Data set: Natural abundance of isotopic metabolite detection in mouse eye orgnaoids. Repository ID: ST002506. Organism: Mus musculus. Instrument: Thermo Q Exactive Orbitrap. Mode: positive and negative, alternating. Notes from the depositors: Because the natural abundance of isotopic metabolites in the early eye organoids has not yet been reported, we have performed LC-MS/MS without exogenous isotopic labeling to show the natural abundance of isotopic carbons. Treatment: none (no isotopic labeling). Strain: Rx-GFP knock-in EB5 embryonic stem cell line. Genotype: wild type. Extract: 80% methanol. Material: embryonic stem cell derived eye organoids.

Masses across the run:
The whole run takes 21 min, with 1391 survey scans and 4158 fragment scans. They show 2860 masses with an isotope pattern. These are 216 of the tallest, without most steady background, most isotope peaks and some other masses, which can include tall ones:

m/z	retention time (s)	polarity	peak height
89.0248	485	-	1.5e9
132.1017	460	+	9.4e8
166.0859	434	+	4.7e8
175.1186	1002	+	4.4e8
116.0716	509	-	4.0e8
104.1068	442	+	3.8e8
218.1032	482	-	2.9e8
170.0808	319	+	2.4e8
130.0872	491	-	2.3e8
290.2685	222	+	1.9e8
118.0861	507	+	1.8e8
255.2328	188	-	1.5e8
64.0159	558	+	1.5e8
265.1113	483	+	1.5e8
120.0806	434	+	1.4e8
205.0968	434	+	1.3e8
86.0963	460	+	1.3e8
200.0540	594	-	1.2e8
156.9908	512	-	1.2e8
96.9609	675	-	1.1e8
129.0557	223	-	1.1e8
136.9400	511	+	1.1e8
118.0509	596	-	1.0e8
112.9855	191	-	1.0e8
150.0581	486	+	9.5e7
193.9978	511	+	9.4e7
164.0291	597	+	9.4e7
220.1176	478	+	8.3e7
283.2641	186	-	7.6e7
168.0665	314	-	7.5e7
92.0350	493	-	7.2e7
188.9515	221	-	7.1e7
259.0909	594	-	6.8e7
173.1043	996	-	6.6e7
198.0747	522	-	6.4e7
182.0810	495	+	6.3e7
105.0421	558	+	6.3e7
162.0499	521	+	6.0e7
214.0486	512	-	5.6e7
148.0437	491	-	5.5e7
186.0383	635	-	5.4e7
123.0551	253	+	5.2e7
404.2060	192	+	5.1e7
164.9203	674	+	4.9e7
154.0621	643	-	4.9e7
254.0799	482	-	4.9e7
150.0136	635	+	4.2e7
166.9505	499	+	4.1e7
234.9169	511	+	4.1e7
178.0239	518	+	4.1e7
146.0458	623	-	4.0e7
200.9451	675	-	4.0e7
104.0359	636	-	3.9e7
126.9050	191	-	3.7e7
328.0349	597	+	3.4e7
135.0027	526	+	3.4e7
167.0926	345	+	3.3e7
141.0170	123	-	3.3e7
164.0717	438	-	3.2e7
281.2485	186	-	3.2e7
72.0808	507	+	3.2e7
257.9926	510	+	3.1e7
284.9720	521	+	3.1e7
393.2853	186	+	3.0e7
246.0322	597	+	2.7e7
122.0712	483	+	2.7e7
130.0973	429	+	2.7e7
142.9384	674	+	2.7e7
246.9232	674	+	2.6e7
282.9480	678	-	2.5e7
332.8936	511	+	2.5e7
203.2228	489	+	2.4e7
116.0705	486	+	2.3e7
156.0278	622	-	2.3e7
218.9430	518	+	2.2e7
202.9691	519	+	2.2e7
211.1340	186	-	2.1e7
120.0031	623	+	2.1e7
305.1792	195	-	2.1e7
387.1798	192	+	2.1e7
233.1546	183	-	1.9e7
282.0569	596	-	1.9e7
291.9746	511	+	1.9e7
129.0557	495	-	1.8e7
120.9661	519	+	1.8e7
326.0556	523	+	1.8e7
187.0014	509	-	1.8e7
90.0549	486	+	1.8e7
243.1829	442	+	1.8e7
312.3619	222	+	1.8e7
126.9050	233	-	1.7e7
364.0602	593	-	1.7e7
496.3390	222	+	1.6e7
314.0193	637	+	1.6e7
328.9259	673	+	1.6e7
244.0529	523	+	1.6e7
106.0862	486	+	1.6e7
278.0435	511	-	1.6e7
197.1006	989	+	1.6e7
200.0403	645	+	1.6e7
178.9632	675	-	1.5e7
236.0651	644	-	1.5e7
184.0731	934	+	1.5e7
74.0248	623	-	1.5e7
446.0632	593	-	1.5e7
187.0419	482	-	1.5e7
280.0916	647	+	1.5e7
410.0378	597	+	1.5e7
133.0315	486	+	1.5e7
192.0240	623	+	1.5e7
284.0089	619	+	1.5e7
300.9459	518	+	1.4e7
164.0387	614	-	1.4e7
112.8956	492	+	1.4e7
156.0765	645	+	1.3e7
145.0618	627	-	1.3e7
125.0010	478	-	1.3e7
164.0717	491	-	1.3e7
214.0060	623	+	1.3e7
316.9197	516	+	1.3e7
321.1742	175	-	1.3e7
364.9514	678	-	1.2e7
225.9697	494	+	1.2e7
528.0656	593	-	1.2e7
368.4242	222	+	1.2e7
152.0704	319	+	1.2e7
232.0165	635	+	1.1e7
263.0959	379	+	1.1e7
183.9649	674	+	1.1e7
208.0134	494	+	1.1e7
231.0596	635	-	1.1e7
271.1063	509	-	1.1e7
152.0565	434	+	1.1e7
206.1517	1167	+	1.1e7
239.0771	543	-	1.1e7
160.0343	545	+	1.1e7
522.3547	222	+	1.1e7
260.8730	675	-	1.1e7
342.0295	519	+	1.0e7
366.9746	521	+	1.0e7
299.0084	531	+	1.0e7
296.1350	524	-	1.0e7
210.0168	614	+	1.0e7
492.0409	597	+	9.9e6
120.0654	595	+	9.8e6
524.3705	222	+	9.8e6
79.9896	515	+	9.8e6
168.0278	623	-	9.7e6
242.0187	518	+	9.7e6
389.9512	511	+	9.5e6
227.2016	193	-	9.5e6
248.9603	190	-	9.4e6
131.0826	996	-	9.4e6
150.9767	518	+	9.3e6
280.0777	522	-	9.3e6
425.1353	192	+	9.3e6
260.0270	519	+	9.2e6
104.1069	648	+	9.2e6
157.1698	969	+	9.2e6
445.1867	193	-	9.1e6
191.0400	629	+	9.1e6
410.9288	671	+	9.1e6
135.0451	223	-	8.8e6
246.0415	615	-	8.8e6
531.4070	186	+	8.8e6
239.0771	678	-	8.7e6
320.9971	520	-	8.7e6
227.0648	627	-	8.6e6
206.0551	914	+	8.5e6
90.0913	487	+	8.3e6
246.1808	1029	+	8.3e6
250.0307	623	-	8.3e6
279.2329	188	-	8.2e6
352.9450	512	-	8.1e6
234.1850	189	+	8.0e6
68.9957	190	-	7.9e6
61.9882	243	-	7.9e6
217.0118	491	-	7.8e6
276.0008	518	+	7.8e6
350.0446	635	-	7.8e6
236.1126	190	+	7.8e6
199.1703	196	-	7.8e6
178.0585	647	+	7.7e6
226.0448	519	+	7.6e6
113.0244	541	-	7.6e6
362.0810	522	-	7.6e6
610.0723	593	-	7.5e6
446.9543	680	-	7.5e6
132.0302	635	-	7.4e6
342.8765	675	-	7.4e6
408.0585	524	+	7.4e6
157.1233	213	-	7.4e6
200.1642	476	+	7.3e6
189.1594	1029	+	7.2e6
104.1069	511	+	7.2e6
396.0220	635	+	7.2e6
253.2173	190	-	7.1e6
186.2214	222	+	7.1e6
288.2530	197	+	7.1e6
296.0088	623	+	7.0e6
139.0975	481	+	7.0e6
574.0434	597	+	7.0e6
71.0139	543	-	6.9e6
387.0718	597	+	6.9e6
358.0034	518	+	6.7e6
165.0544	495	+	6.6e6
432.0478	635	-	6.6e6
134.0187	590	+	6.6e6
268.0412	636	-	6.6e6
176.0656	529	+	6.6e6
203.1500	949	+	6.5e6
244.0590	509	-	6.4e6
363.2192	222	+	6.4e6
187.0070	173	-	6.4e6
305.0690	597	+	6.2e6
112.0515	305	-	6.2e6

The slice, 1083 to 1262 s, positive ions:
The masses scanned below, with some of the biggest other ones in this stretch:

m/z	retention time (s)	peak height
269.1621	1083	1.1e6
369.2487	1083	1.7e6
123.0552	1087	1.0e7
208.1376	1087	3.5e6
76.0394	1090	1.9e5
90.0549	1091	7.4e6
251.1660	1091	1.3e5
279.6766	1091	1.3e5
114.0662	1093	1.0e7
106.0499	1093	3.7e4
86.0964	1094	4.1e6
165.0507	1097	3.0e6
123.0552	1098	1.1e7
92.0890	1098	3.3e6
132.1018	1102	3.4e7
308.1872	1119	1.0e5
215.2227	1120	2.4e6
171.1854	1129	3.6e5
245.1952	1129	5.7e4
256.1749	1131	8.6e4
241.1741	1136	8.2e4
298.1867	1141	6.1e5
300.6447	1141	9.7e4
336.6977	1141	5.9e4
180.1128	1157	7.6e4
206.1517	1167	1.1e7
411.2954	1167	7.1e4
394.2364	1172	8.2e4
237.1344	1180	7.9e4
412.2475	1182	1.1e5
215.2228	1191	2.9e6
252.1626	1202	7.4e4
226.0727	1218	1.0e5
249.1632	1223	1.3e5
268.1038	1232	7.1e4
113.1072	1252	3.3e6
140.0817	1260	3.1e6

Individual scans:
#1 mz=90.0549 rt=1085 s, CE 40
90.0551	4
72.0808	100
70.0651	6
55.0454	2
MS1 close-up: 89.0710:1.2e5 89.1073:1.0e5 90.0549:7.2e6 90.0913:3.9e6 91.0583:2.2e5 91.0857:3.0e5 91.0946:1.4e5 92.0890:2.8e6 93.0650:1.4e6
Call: Best ion formula, uncertain: C3H8NO2+. Some main peaks are unassigned, so the spectrum may be mixed.

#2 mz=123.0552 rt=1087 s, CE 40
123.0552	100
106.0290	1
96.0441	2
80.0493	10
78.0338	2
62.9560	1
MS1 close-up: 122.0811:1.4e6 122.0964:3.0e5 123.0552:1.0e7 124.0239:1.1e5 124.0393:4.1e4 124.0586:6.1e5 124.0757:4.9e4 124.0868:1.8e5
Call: [M+H]+ of C6H6N2O; best candidate, uncertain: Nicotinamide, NC(=O)c1cccnc1. Class: Pyridines and derivatives.
Possible structures for C6H6N2O [M+H]+ (probability):
Nicotinamide, NC(=O)c1cccnc1 (0.61)
other (0.39)
Peak assignments:
78.0338: C5H4N+ (CH3NO lost)
80.0493: C5H6N+ (HNCO lost)
96.0441: C5H6NO+ (HCN lost)
106.0290: C6H4NO+ (NH3 lost)
123.0552: C6H7N2O+ (precursor)

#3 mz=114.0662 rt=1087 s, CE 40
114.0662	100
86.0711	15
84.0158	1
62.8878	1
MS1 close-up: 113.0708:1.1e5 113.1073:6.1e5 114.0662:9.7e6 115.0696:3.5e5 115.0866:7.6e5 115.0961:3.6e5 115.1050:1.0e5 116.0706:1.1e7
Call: Likely formula C4H7N3O ([M+H]+, ion C4H8N3O+).
Possible structures for C4H7N3O [M+H]+ (probability):
Creatinine, CN1CC(=O)NC1=N (0.11)
other (0.89)
Peak assignments:
86.0711: C3H8N3+ (CO lost)
114.0662: C4H8N3O+ (precursor)

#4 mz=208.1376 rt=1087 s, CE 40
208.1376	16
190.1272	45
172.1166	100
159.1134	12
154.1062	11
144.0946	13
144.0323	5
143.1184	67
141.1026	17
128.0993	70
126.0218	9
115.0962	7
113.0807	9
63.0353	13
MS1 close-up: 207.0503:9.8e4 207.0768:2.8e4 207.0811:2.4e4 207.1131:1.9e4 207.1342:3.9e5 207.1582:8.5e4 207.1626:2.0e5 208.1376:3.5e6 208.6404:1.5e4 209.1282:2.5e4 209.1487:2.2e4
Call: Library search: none. No formula scored well. Losses from the precursor: H2O to 190.1272, 2 H2O to 172.1166, 3 H2O to 154.1062.

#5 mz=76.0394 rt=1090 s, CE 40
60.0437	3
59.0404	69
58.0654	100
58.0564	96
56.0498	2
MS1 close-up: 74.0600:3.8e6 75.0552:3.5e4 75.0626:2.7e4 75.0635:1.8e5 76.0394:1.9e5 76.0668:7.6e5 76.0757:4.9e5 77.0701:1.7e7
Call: The ion is C2H6NO2+. Some main peaks are unassigned, so the spectrum may be mixed. The spectrum may be mixed.

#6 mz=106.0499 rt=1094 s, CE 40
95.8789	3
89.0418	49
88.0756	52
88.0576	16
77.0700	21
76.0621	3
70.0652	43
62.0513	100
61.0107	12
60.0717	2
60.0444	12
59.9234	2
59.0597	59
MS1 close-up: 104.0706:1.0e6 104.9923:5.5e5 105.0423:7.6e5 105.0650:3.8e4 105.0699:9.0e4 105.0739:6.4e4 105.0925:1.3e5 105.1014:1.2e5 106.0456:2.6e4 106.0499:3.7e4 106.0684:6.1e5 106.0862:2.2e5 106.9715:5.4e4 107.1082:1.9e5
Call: The ion is C3H8NO3+. Some main peaks are unassigned, so the spectrum may be mixed. The spectrum may be mixed.

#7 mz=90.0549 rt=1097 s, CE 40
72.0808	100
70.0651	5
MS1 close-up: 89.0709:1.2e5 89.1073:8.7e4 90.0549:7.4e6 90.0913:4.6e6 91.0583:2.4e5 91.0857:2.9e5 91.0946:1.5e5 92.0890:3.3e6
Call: Best ion formula, uncertain: C3H8NO2+. Some main peaks are unassigned, so the spectrum may be mixed.

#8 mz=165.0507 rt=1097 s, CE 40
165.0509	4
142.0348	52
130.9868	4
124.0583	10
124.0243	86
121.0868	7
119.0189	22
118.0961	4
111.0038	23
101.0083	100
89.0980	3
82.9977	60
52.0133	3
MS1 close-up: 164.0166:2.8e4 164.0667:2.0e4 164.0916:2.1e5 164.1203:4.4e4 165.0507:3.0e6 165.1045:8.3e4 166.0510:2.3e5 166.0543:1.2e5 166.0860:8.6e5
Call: Reads as magnesium adduct ion (MgC6H9N2O2+).

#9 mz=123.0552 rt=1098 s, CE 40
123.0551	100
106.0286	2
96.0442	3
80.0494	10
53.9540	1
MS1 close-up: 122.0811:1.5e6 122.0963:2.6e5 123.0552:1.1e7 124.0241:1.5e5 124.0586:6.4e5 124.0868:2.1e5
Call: [M+H]+ of C6H6N2O; best candidate, uncertain: Nicotinamide, NC(=O)c1cccnc1. Class: Pyridines and derivatives.
Possible structures for C6H6N2O [M+H]+ (probability):
Nicotinamide, NC(=O)c1cccnc1 (0.60)
other (0.40)
Peak assignments:
80.0494: C5H6N+ (HNCO lost)
96.0442: C5H6NO+ (HCN lost)
106.0286: C6H4NO+ (NH3 lost)
123.0551: C6H7N2O+ (precursor)

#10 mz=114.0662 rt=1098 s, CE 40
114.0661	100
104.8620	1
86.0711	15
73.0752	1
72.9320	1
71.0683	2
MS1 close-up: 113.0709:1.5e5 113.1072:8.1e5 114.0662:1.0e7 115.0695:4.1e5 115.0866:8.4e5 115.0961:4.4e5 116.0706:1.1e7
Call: Likely formula C4H7N3O ([M+H]+, ion C4H8N3O+).
Possible structures for C4H7N3O [M+H]+ (probability):
Creatinine, CN1CC(=O)NC1=N (0.11)
other (0.89)
Peak assignments:
86.0711: C3H8N3+ (CO lost)
114.0661: C4H8N3O+ (precursor)

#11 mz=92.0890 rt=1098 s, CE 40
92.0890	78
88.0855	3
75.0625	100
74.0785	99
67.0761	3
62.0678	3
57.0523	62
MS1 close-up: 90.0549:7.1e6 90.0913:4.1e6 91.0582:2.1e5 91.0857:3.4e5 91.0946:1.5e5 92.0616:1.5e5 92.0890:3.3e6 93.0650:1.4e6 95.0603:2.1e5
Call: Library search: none. No formula scored well. Losses from the precursor: NH3 to 75.0625, H2O to 74.0785, H2O + NH3 to 57.0523.

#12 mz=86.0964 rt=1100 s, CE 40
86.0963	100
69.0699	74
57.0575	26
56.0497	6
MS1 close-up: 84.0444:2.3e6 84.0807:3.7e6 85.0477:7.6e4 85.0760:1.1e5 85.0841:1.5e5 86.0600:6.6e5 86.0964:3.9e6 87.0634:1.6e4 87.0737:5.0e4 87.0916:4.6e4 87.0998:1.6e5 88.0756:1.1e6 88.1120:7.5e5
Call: Likely formula C5H11N ([M+H]+, ion C5H12N+).
Peak assignments:
56.0497: C3H6N+ (C2H6 lost)
69.0699: C5H9+ (NH3 lost)
86.0963: C5H12N+ (precursor)

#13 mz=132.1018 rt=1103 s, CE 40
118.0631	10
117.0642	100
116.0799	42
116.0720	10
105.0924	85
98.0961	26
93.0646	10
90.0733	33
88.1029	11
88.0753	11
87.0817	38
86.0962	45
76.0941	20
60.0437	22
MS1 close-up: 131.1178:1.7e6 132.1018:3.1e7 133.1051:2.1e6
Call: Likely formula C6H13NO2 ([M+H]+, ion C6H14NO2+).

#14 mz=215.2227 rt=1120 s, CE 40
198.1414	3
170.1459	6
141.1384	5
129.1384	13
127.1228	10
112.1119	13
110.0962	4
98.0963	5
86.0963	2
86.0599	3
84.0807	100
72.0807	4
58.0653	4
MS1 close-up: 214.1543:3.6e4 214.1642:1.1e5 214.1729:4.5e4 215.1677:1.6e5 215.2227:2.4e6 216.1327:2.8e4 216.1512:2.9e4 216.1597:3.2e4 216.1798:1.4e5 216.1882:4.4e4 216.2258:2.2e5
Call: Likely formula C11H26N4 ([M+H]+, ion C11H27N4+). Class: Organonitrogen compounds.
Possible structures for C11H26N4 [M+H]+ (probability):
C=NCCCNCCCCNCCCN (0.23)
1,4,8,12-tetrazacyclopentadecane, C1CNCCCNCCNCCCNC1 (0.06)
1,4,7,11-tetrazacyclopentadecane, C1CCNCCNCCNCCCNC1 (0.04)
other (0.67)
Peak assignments:
72.0807: C4H10N+ (C7H17N3 lost)
84.0807: C5H10N+ (C6H17N3 lost)
98.0963: C6H12N+ (C5H15N3 lost)
112.1119: C7H14N+ (C4H13N3 lost)
127.1228: C7H15N2+ (C4H12N2 lost)
129.1384: C7H17N2+ (C4H10N2 lost)
141.1384: C8H17N2+ (C3H10N2 lost)

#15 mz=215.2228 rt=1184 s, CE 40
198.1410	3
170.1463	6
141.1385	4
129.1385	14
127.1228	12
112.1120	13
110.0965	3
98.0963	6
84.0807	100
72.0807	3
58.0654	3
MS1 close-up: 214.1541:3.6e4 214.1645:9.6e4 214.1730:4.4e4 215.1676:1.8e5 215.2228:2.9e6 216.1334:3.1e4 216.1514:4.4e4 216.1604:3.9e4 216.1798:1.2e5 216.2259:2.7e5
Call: Likely formula C11H26N4 ([M+H]+, ion C11H27N4+). Class: Organonitrogen compounds.
Possible structures for C11H26N4 [M+H]+ (probability):
C=NCCCNCCCCNCCCN (0.23)
1,4,8,12-tetrazacyclopentadecane, C1CNCCCNCCNCCCNC1 (0.06)
1,4,7,11-tetrazacyclopentadecane, C1CCNCCNCCNCCCNC1 (0.04)
other (0.67)
Peak assignments:
84.0807: C5H10N+ (C6H17N3 lost)
98.0963: C6H12N+ (C5H15N3 lost)
112.1120: C7H14N+ (C4H13N3 lost)
127.1228: C7H15N2+ (C4H12N2 lost)
129.1385: C7H17N2+ (C4H10N2 lost)
141.1385: C8H17N2+ (C3H10N2 lost)

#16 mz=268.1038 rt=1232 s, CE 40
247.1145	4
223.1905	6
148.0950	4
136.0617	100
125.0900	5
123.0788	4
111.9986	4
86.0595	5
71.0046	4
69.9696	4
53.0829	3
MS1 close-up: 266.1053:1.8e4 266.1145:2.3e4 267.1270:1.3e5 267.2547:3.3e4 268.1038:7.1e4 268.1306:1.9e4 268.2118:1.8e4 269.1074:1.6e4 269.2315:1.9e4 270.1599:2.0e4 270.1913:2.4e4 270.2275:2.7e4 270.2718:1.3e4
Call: The ion is C10H14N5O4+.
Possible structures for C10H13N5O4 [M+H]+ (probability):
Adenosine, Nc1ncnc2c1ncn2C1OC(CO)C(O)C1O (0.30)
2-(hydroxymethyl)-5-(2-imino-1H-purin-9-yl)oxolane-3,4-diol, N=c1nc2c(c[nH]1)ncn2C1OC(CO)C(O)C1O (0.06)
2-(6-aminopurin-9-yl)oxane-3,4,5-triol, Nc1ncnc2c1ncn2C1OCC(O)C(O)C1O (0.03)
other (0.61)
Peak assignments:
86.0595: C4H8NO+ (C6H6N4O3 lost)
136.0617: C5H6N5+ (C5H8O4 lost)

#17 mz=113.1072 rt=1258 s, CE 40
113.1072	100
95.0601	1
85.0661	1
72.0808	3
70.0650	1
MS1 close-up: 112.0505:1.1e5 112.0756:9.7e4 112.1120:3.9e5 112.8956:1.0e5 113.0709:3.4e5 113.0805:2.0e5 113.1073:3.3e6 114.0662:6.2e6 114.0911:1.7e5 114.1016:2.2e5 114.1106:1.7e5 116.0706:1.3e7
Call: The ion is C6H13N2+.
Peak assignments:
70.0650: C4H8N+ (C2H5N lost)
72.0808: C4H10N+ (C2H3N lost)
113.1072: C6H13N2+ (precursor)

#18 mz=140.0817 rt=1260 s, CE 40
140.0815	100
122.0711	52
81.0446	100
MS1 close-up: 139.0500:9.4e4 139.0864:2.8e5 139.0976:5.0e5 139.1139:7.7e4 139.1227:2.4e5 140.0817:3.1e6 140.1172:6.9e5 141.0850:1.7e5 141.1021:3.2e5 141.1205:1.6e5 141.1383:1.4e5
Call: Likely formula C6H9N3O ([M+H]+, ion C6H10N3O+).
Possible structures for C6H9N3O [M+H]+ (probability):
2-amino-1-(1H-imidazol-5-yl)propan-1-one, CC(N)C(=O)c1cnc[nH]1 (0.11)
4-Amino-5-hydroxymethyl-2-methylpyrimidine, Cc1ncc(CO)c(=N)[nH]1 (0.05)
other (0.84)
Peak assignments:
81.0446: C4H5N2+ (C2H5NO lost)
122.0711: C6H8N3+ (H2O lost)
140.0815: C6H10N3O+ (precursor)

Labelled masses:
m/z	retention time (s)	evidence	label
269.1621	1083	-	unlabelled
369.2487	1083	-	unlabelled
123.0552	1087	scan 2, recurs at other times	tentatively Nicotinamide, C6H6N2O [M+H]+ (perhaps background, or a peak's tail)
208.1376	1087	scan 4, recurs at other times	unlabelled (perhaps background, or a peak's tail)
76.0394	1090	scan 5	probably C2H6NO2+ (the spectrum may be mixed)
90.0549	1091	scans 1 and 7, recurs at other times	tentatively C3H8NO2+ (the spectrum may be mixed) (perhaps background, or a peak's tail)
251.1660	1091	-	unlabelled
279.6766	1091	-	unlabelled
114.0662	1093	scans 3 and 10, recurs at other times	probably C4H7N3O [M+H]+ (perhaps background, or a peak's tail)
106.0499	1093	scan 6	probably C3H8NO3+ (the spectrum may be mixed)
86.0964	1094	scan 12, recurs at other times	probably C5H11N [M+H]+ (perhaps background, or a peak's tail)
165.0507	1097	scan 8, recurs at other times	probably a magnesium adduct ion (perhaps background, or a peak's tail)
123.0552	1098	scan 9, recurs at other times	tentatively Nicotinamide, C6H6N2O [M+H]+ (perhaps background, or a peak's tail)
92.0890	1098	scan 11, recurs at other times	unlabelled (perhaps background, or a peak's tail)
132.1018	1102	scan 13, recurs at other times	probably C6H13NO2 [M+H]+ (perhaps background, or a peak's tail)
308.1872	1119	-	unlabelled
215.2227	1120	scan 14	probably C11H26N4 [M+H]+
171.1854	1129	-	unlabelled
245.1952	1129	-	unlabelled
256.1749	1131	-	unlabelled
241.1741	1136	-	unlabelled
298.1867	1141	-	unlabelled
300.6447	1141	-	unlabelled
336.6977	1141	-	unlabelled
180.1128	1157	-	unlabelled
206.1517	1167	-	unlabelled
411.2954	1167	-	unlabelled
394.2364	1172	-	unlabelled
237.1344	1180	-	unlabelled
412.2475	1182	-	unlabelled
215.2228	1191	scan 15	probably C11H26N4 [M+H]+
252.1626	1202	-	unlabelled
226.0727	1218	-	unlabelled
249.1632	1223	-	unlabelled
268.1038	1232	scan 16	C10H14N5O4+
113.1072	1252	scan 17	C6H13N2+
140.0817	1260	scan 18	probably C6H9N3O [M+H]+